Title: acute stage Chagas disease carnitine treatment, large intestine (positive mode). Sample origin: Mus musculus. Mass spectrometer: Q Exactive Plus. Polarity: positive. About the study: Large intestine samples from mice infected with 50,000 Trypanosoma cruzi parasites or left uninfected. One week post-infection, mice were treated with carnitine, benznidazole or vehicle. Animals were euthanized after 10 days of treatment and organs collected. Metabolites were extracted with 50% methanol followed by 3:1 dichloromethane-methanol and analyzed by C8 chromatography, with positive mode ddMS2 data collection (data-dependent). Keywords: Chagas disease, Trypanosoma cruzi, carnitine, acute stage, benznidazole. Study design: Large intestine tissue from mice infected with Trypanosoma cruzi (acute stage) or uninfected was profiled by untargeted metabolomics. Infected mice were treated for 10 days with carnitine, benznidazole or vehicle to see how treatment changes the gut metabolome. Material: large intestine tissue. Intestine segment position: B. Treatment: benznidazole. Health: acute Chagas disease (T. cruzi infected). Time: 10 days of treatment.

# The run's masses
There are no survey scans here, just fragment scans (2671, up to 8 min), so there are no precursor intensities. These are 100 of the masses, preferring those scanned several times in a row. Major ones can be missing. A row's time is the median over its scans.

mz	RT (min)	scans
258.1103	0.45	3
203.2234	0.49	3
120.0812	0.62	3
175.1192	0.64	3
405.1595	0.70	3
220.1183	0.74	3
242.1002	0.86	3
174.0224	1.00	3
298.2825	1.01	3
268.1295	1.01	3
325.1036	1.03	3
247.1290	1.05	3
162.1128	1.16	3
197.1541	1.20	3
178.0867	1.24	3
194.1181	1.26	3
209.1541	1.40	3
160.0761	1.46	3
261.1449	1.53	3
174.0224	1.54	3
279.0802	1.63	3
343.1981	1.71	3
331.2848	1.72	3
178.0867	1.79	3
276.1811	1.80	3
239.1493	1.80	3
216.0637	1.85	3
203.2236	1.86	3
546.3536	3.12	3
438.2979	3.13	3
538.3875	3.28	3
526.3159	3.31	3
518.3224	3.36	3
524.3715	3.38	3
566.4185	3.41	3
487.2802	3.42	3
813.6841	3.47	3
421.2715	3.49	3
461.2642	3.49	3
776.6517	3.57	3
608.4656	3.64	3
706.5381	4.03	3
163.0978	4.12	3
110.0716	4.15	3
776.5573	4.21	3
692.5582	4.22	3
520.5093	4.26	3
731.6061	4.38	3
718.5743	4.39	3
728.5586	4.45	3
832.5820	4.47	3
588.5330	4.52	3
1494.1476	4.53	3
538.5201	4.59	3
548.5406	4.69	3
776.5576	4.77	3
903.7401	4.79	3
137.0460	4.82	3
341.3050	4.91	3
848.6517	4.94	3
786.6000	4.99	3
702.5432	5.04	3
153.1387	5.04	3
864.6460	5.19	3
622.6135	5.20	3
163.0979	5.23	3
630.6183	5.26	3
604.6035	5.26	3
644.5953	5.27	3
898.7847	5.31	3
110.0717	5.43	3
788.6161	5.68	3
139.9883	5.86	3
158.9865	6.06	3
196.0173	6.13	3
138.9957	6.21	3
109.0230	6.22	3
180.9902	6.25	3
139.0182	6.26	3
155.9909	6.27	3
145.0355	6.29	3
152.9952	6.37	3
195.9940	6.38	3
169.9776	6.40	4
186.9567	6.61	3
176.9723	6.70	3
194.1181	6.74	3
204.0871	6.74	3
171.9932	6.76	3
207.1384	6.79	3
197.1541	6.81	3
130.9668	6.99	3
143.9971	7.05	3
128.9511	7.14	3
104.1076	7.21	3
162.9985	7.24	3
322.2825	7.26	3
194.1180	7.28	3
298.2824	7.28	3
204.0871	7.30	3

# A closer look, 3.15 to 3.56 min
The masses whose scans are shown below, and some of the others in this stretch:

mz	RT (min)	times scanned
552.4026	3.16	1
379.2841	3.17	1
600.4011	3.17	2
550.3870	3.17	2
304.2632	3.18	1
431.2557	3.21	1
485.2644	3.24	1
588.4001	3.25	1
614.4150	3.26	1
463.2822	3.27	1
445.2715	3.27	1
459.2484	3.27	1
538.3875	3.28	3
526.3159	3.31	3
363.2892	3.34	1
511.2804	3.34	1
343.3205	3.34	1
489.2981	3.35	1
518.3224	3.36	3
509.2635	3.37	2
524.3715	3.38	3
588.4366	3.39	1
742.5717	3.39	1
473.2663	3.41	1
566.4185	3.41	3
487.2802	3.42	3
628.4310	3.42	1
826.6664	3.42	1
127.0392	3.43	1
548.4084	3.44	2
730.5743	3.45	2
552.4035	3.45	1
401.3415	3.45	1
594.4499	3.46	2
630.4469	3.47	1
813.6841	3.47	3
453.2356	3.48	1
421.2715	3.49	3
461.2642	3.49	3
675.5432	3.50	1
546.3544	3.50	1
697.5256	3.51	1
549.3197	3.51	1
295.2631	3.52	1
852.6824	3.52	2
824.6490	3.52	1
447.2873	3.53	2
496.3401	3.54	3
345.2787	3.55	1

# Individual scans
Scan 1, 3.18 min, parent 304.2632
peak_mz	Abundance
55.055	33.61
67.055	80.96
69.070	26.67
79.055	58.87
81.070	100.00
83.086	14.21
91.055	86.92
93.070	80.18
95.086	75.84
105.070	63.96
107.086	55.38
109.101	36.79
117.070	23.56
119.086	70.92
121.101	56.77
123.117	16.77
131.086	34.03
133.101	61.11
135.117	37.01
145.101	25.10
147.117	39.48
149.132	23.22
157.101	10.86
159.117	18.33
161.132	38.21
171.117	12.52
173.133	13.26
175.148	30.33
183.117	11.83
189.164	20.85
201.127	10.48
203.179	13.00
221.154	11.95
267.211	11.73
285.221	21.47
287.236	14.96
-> Ion formula C20H34NO+; adduct and structure open.
Annotated peaks:
287.236 C20H31O+ loss of NH3
203.179 C15H23+
189.164 C14H21+
175.148 C13H19+
173.133 C13H17+
161.132 C12H17+
159.117 C12H15+
157.101 C12H13+
149.132 C11H17+
147.117 C11H15+
145.101 C11H13+
135.117 C10H15+
133.101 C10H13+
131.086 C10H11+
123.117 C9H15+
121.101 C9H13+
119.086 C9H11+
117.070 C9H9+
109.101 C8H13+
107.086 C8H11+
105.070 C8H9+
95.086 C7H11+
93.070 C7H9+
91.055 C7H7+
83.086 C6H11+
81.070 C6H9+
79.055 C6H7+
69.070 C5H9+
67.055 C5H7+
55.055 C4H7+

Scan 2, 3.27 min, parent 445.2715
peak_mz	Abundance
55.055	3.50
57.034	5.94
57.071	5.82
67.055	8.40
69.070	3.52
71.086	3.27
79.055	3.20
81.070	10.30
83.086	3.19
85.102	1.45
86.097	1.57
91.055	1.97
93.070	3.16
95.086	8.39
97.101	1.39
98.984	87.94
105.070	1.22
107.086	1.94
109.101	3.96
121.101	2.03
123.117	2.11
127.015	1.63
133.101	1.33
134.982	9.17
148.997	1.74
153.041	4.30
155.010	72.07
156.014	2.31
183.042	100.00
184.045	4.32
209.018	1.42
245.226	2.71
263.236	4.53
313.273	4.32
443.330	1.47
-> Ion formula C23H42O6P+; adduct and structure open. This ion alone may not settle the call.
Annotated peaks:
313.273 C19H37O3+
183.042 C5H12O5P+
155.010 C3H8O5P+
98.984 H4O4P+
95.086 C7H11+
81.070 C6H9+
67.055 C5H7+
57.071 C4H9+
57.034 C3H5O+

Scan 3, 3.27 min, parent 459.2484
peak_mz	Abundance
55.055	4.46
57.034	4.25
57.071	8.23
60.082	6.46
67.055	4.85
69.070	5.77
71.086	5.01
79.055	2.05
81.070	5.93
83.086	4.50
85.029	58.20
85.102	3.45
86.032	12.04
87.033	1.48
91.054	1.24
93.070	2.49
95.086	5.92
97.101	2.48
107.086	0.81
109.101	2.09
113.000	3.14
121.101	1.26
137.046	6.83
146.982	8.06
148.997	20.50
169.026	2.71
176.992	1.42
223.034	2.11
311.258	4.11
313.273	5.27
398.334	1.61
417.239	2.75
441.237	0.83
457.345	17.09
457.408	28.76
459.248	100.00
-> Ion formula C21H41NaO7P+; adduct and structure open. This ion alone may not settle the call.
Annotated peaks:
459.248 C21H41NaO7P+ (precursor)
417.239 C19H39NaO6P+ loss of C2H2O
313.273 C19H37O3+
311.258 C19H35O3+
148.997 C2H7NaO4P+
146.982 C2H5NaO4P+
97.101 C7H13+
95.086 C7H11+
93.070 C7H9+
85.102 C6H13+
85.029 C4H5O2+
83.086 C6H11+
81.070 C6H9+
71.086 C5H11+
69.070 C5H9+
67.055 C5H7+
57.071 C4H9+
57.034 C3H5O+
55.055 C4H7+

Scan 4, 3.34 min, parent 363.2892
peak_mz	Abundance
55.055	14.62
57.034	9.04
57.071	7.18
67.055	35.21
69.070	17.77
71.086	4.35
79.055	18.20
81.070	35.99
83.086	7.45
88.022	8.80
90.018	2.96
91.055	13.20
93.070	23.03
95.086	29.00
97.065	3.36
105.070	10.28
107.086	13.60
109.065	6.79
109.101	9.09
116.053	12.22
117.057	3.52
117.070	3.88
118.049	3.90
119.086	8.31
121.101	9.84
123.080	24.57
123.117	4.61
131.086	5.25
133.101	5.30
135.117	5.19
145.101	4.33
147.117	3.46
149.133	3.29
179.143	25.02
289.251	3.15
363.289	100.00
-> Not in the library, but it fragments like FA 18:3 methyl ester offset by +70.0419 = +C4H6O. Ion C23H39O3+, neutral C23H38O3. The formula is firmer than the structure.
Annotated peaks:
363.289 C23H39O3+ (precursor)
179.143 C12H19O+
149.133 C11H17+
147.117 C11H15+
145.101 C11H13+
135.117 C10H15+
133.101 C10H13+
131.086 C10H11+
123.117 C9H15+
123.080 C8H11O+
121.101 C9H13+
119.086 C9H11+
109.101 C8H13+
107.086 C8H11+
105.070 C8H9+
97.065 C6H9O+
95.086 C7H11+
93.070 C7H9+
91.055 C7H7+
83.086 C6H11+
81.070 C6H9+
79.055 C6H7+
71.086 C5H11+
69.070 C5H9+
67.055 C5H7+
57.071 C4H9+
55.055 C4H7+

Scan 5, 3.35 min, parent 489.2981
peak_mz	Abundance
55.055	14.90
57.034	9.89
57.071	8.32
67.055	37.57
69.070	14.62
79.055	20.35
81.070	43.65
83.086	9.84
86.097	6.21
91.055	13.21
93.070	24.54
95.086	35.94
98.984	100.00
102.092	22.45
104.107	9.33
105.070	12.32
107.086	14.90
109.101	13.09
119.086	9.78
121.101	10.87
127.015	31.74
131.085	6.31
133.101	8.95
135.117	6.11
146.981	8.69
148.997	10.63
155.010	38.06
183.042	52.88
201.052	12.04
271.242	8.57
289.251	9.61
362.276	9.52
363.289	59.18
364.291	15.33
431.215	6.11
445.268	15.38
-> C25H46O7P+; most likely C25H45O7P as [M+H]+. No structure assigned.
Structure candidates for C25H45O7P [M+H]+, most likely first:
16% CCC=CCC=CCC=CCCCCCCCCCC(=O)OCC(O)COP(=O)(O)OCC (in silico)
84% other
Annotated peaks:
363.289 C23H39O3+
271.242 C20H31+
201.052 C5H14O6P+
183.042 C5H12O5P+
155.010 C3H8O5P+
135.117 C10H15+
133.101 C10H13+
131.085 C10H11+
127.015 C2H8O4P+
121.101 C9H13+
119.086 C9H11+
109.101 C8H13+
107.086 C8H11+
105.070 C8H9+
98.984 H4O4P+
95.086 C7H11+
93.070 C7H9+
91.055 C7H7+
83.086 C6H11+
81.070 C6H9+
79.055 C6H7+
69.070 C5H9+
67.055 C5H7+
57.071 C4H9+
57.034 C3H5O+
55.055 C4H7+

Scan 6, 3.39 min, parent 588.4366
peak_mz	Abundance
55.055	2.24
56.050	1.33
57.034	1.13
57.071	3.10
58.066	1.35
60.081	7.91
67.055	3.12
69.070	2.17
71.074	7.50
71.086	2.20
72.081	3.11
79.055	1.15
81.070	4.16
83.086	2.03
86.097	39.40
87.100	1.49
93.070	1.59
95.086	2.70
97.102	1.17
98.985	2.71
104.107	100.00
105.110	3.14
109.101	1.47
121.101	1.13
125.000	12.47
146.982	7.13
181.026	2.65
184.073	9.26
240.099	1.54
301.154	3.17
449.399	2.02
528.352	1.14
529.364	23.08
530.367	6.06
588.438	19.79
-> Probably LPC O-22:0, C30H64NO6P, as [M+Na]+.
Annotated peaks:
588.438 C30H64NNaO6P+ (precursor)
529.364 C27H55NaO6P+ loss of C3H9N
146.982 C2H5NaO4P+
104.107 C5H14NO+
86.097 C5H12N+
81.070 C6H9+
60.081 C3H10N+

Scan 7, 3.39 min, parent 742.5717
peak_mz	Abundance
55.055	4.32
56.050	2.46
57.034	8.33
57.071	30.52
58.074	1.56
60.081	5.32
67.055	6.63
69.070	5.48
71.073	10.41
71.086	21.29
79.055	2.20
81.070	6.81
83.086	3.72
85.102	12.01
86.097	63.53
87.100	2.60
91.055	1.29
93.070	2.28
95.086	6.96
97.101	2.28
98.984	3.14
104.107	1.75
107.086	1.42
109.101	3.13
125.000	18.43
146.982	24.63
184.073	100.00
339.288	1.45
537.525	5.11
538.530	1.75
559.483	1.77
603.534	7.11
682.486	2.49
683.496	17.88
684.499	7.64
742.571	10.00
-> Ion formula probably C40H82NNaO7P+.
Annotated peaks:
742.571 C40H82NNaO7P+ (precursor)
537.525 C35H69O3+
146.982 C2H5NaO4P+
95.086 C7H11+
86.097 C5H12N+
85.102 C6H13+
81.070 C6H9+
71.086 C5H11+
69.070 C5H9+
67.055 C5H7+
60.081 C3H10N+
57.071 C4H9+
57.034 C3H5O+
55.055 C4H7+

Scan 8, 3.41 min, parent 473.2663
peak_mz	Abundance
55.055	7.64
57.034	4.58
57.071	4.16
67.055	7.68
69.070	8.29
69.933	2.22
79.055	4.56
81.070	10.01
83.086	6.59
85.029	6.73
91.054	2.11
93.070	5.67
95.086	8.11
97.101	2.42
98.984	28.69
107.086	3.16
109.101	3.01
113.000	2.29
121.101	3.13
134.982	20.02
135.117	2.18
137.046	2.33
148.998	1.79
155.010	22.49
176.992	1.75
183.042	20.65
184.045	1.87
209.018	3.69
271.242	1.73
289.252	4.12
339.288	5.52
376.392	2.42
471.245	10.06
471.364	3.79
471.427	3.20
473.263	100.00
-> Ion formula probably C22H43NaO7P+. This spectrum alone may not be enough to confirm it.
Structure candidates for C22H43O7P [M+Na]+, most likely first:
18% CCCCCCCCC=CCCCCCCCC(=O)OCC(O)COP(=O)(O)OC
13% CCCCCCCCC=CCCCCCCCC(=O)OC(CO)COP(=O)(O)OC
69% other
Annotated peaks:
473.263 C22H43NaO7P+ (precursor)
339.288 C19H40NaO3+
271.242 C20H31+
209.018 C4H11NaO6P+
176.992 C3H7NaO5P+
148.998 C2H7NaO4P+
135.117 C10H15+
134.982 CH5NaO4P+
121.101 C9H13+
109.101 C8H13+
107.086 C8H11+
97.101 C7H13+
95.086 C7H11+
93.070 C7H9+
91.054 C7H7+
85.029 C4H5O2+
83.086 C6H11+
81.070 C6H9+
79.055 C6H7+
69.070 C5H9+
67.055 C5H7+
57.071 C4H9+
57.034 C3H5O+
55.055 C4H7+

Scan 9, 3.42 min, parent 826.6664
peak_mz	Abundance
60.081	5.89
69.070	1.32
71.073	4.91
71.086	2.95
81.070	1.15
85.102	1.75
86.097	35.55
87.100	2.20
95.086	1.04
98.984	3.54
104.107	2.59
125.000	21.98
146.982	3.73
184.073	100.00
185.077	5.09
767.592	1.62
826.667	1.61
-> Fragments with one fitting formula: 86.097 C5H12N+, 60.081 C3H10N+.

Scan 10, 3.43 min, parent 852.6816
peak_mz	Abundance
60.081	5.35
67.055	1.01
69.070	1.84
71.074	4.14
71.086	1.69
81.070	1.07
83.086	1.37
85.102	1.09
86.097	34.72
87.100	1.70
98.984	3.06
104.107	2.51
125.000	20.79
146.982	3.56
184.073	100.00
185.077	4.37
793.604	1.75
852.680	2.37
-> A weak lead: PC O-42:4, C50H94NO7P, [M+H]+.
Annotated peaks:
852.680 C50H95NO7P+ (precursor)
184.073 C5H15NO4P+
125.000 C2H6O4P+
86.097 C5H12N+
60.081 C3H10N+

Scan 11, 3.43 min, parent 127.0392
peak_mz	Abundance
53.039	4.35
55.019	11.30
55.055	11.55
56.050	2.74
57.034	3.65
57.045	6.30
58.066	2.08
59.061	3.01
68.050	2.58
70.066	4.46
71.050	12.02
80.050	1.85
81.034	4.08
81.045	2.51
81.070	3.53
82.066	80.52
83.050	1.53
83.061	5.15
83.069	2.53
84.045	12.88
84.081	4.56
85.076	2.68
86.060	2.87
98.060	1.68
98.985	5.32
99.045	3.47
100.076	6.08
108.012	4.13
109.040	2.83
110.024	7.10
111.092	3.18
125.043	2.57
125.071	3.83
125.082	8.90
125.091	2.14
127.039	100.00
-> Ion formula probably C6H7O3+.

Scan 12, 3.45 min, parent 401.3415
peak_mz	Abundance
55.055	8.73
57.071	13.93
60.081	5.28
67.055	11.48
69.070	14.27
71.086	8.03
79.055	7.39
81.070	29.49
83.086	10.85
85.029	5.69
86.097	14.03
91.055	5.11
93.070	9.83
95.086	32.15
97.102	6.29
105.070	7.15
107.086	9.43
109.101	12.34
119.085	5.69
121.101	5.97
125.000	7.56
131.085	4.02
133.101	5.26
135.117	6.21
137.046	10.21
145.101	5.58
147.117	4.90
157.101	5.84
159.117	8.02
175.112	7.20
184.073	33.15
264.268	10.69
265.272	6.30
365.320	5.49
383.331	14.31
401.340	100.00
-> Losses from the precursor: H2O to 383.331, 2 H2O to 365.320. Fragments with one fitting formula: 159.117 C12H15+, 157.101 C12H13+, 147.117 C11H15+, 145.101 C11H13+, 135.117 C10H15+, 133.101 C10H13+, 131.085 C10H11+, 121.101 C9H13+, 119.085 C9H11+, 109.101 C8H13+, 107.086 C8H11+, 105.070 C8H9+, 97.102 C7H13+, 95.086 C7H11+, 93.070 C7H9+, 91.055 C7H7+, 86.097 C5H12N+, 85.029 C4H5O2+, 83.086 C6H11+, 81.070 C6H9+, 79.055 C6H7+, 71.086 C5H11+, 69.070 C5H9+, 67.055 C5H7+, 60.081 C3H10N+, 57.071 C4H9+, 55.055 C4H7+. Commonly read as 91.055 (benzyl or tropylium), 85.029 (the acylcarnitine marker), though other structures fit.

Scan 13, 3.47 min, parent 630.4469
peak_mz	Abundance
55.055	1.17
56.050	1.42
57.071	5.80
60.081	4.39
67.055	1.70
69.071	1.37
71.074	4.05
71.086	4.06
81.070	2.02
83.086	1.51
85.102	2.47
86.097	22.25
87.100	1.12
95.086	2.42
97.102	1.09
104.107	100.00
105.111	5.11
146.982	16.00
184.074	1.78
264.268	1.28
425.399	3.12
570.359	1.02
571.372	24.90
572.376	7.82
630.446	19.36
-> A weak lead: LPC 24:0, C32H66NO7P, [M+Na]+.
Annotated peaks:
630.446 C32H66NNaO7P+ (precursor)
571.372 C29H57NaO7P+ loss of C3H9N
146.982 C2H5NaO4P+
104.107 C5H14NO+
86.097 C5H12N+
71.086 C5H11+
60.081 C3H10N+
57.071 C4H9+

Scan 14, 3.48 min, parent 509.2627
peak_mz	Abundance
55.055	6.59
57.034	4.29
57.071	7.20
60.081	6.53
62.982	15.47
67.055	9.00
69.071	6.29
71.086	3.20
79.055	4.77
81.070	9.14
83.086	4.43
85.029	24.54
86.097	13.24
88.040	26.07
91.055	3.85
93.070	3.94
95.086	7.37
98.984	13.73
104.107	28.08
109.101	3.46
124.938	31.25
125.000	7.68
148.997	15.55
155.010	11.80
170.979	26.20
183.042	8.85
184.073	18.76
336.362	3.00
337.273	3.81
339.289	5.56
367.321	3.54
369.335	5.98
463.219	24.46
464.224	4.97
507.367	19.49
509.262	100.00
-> Fragments with one fitting formula: 109.101 C8H13+, 104.107 C5H14NO+, 95.086 C7H11+, 93.070 C7H9+, 91.055 C7H7+, 88.040 C3H6NO2+, 86.097 C5H12N+, 85.029 C4H5O2+, 83.086 C6H11+, 81.070 C6H9+, 79.055 C6H7+, 71.086 C5H11+, 69.071 C5H9+, 67.055 C5H7+, 60.081 C3H10N+, 57.071 C4H9+, 57.034 C3H5O+, 55.055 C4H7+. Commonly read as 104.107 (choline), 85.029 (the acylcarnitine marker), though other structures fit.

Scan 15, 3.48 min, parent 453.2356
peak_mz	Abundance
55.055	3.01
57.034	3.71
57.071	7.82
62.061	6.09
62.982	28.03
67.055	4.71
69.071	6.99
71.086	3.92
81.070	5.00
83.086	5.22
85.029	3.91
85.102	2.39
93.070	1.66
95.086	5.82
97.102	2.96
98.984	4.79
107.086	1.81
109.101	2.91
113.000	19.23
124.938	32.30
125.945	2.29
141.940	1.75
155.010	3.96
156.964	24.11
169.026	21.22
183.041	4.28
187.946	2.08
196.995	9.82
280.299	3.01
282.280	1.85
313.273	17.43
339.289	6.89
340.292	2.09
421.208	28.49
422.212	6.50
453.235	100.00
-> Ion formula probably C21H33N4O7+. This spectrum alone may not be enough to confirm it.

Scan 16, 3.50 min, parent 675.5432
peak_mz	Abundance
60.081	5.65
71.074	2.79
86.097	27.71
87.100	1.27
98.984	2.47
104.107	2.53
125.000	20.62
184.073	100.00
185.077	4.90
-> Lipid: SM 32:1;O2 (C37H75N2O6P, [M+H]+).
Annotated peaks:
184.073 C5H15NO4P+
125.000 C2H6O4P+
86.097 C5H12N+
60.081 C3H10N+

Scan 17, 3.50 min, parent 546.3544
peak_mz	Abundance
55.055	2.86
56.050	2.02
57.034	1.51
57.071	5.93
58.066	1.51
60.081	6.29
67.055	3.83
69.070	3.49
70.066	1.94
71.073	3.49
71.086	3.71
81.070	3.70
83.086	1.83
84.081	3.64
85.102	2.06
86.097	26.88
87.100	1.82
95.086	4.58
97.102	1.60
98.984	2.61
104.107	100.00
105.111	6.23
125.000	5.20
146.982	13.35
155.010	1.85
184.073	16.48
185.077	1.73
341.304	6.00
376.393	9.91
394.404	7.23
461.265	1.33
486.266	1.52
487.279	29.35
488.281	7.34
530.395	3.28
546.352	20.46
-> C26H54NNaO7P+; most likely C26H54NO7P as [M+Na]+. No structure assigned. Likely class: Glycerophospholipids.
Annotated peaks:
546.352 C26H54NNaO7P+ (precursor)
487.279 C23H45NaO7P+ loss of C3H9N
376.393 C24H51NNa+
341.304 C21H41O3+
146.982 C2H5NaO4P+
104.107 C5H14NO+
95.086 C7H11+
86.097 C5H12N+
60.081 C3H10N+
57.071 C4H9+

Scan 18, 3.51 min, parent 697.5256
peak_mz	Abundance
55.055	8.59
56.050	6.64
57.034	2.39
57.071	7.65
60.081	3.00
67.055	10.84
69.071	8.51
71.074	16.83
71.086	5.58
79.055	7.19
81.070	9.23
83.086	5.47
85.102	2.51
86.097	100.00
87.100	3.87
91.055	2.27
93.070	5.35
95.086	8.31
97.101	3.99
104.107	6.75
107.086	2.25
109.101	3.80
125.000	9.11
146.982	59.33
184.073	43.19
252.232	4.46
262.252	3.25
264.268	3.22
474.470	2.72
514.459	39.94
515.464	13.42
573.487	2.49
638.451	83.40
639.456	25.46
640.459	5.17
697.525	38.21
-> Appears at about the same time as scan 16, and together they fit one molecule, C37H75N2O6P, as [M+H]+ there and [M+Na]+ here. The ion is then C37H75N2NaO6P+.
Annotated peaks:
697.525 C37H75N2NaO6P+ (precursor)
638.451 C34H66NNaO6P+ loss of C3H9N
514.459 C32H61NNaO2+
252.232 C16H30NO+
146.982 C2H5NaO4P+
104.107 C5H14NO+
95.086 C7H11+
93.070 C7H9+
86.097 C5H12N+
83.086 C6H11+
81.070 C6H9+
79.055 C6H7+
71.086 C5H11+
69.071 C5H9+
67.055 C5H7+
57.071 C4H9+
56.050 C3H6N+
55.055 C4H7+

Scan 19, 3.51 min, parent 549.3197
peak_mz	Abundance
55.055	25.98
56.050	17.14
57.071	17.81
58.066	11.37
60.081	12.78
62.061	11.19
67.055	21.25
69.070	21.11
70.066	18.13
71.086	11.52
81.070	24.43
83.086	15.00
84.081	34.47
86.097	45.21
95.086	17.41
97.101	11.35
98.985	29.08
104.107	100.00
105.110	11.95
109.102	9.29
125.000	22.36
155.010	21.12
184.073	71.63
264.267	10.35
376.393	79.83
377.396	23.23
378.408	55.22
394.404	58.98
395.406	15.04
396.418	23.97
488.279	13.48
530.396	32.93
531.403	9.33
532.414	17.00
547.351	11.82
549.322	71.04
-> Fragments with one fitting formula: 109.102 C8H13+, 104.107 C5H14NO+, 97.101 C7H13+, 95.086 C7H11+, 86.097 C5H12N+, 84.081 C5H10N+, 83.086 C6H11+, 81.070 C6H9+, 71.086 C5H11+, 70.066 C4H8N+, 69.070 C5H9+, 67.055 C5H7+, 62.061 C2H8NO+, 60.081 C3H10N+, 58.066 C3H8N+, 57.071 C4H9+, 56.050 C3H6N+, 55.055 C4H7+. Commonly read as 104.107 (choline), 84.081 (lysine or pipecolate immonium), 70.066 (proline immonium), though other structures fit.

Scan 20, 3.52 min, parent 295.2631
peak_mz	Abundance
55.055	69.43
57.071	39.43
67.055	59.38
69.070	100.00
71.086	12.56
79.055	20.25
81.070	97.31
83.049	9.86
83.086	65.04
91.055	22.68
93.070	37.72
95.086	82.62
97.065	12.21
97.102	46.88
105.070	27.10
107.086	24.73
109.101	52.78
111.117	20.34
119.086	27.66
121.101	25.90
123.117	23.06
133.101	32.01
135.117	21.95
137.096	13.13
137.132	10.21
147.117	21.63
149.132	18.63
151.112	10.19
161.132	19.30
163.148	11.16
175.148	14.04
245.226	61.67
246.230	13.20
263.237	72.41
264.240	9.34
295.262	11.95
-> A weak lead: FA 18:1;O methyl ester, C19H36O3, [M+H-H2O]+.
Annotated peaks:
295.262 C19H35O2+ (precursor)
263.237 C18H31O+ loss of CH4O
245.226 C18H29+
163.148 C12H19+
161.132 C12H17+
151.112 C10H15O+
149.132 C11H17+
147.117 C11H15+
137.132 C10H17+
137.096 C9H13O+
135.117 C10H15+
133.101 C10H13+
123.117 C9H15+
121.101 C9H13+
119.086 C9H11+
111.117 C8H15+
109.101 C8H13+
107.086 C8H11+
105.070 C8H9+
97.102 C7H13+
97.065 C6H9O+
95.086 C7H11+
93.070 C7H9+
91.055 C7H7+
83.086 C6H11+
83.049 C5H7O+
81.070 C6H9+
79.055 C6H7+
71.086 C5H11+
69.070 C5H9+
67.055 C5H7+
57.071 C4H9+
55.055 C4H7+

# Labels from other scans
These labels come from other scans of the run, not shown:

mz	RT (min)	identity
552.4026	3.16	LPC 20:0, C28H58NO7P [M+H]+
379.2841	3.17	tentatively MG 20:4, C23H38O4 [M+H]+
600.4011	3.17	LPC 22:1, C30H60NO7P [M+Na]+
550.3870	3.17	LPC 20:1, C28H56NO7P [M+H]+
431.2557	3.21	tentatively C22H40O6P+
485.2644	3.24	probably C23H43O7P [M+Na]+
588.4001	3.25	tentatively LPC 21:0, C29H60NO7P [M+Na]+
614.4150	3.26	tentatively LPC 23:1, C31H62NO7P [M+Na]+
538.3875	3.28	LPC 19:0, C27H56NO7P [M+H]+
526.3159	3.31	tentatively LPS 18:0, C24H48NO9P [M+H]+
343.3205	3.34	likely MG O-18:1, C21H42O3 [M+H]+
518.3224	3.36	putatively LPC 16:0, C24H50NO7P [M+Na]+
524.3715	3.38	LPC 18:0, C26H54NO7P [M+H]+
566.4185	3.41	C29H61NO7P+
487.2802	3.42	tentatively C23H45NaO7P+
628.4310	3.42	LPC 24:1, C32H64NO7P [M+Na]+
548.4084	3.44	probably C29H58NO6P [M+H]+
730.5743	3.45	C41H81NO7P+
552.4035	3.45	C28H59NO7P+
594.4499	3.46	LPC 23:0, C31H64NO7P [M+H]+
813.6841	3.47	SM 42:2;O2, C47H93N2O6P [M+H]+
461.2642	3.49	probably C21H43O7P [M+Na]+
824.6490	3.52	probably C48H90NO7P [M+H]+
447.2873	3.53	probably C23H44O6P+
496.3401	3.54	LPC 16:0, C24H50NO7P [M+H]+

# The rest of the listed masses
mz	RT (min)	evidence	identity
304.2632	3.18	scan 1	C20H34NO+
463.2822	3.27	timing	probably [M+H]+ of the molecule that gives 485.2644 (C23H43O7P)
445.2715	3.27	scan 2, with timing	probably [M+H-H2O]+ of the molecule that gives 485.2644 (C23H43O7P)
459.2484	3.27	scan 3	probably C21H41NaO7P+
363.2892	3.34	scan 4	C23H39O3+
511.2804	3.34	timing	probably [M+Na]+ of the molecule that gives 489.2981 (C25H45O7P)
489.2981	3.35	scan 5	probably C25H45O7P [M+H]+
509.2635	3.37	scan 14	unassigned
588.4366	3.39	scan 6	likely LPC O-22:0, C30H64NO6P [M+Na]+
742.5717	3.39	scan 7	tentatively C40H82NNaO7P+
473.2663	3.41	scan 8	tentatively C22H43NaO7P+
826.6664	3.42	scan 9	unassigned
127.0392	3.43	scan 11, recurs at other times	tentatively C6H7O3+ (perhaps background, or a peak's tail)
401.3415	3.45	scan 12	unassigned
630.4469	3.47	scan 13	tentatively LPC 24:0, C32H66NO7P [M+Na]+
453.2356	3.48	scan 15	tentatively C21H33N4O7+
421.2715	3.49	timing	probably [M+H-H2O]+ of the molecule that gives 461.2642 (C21H43O7P)
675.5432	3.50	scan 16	SM 32:1;O2, C37H75N2O6P [M+H]+
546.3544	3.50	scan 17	probably C26H54NO7P [M+Na]+
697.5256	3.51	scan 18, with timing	probably [M+Na]+ of the molecule that gives 675.5432 (SM 32:1;O2)
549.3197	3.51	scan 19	unassigned
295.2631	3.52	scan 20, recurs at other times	tentatively FA 18:1;O methyl ester, C19H36O3 [M+H-H2O]+ (perhaps background, or a peak's tail)
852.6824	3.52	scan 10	tentatively PC O-42:4, C50H94NO7P [M+H]+
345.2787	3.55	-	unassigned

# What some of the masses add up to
- At 3.24 min, 3 masses probably come from one molecule, C23H43O7P: 485.2644 [M+Na]+, 463.2822 [M+H]+ and 445.2715 [M+H-H2O]+.
- At 3.35 min, 2 masses probably come from one molecule, C25H45O7P: 489.2981 [M+H]+ and 511.2804 [M+Na]+.
- At 3.49 min, 2 masses probably come from one molecule, C21H43O7P: 461.2642 [M+Na]+ and 421.2715 [M+H-H2O]+.
- At 3.50 min, 2 masses probably come from one molecule, SM 32:1;O2 (C37H75N2O6P): 675.5432 [M+H]+ and 697.5256 [M+Na]+.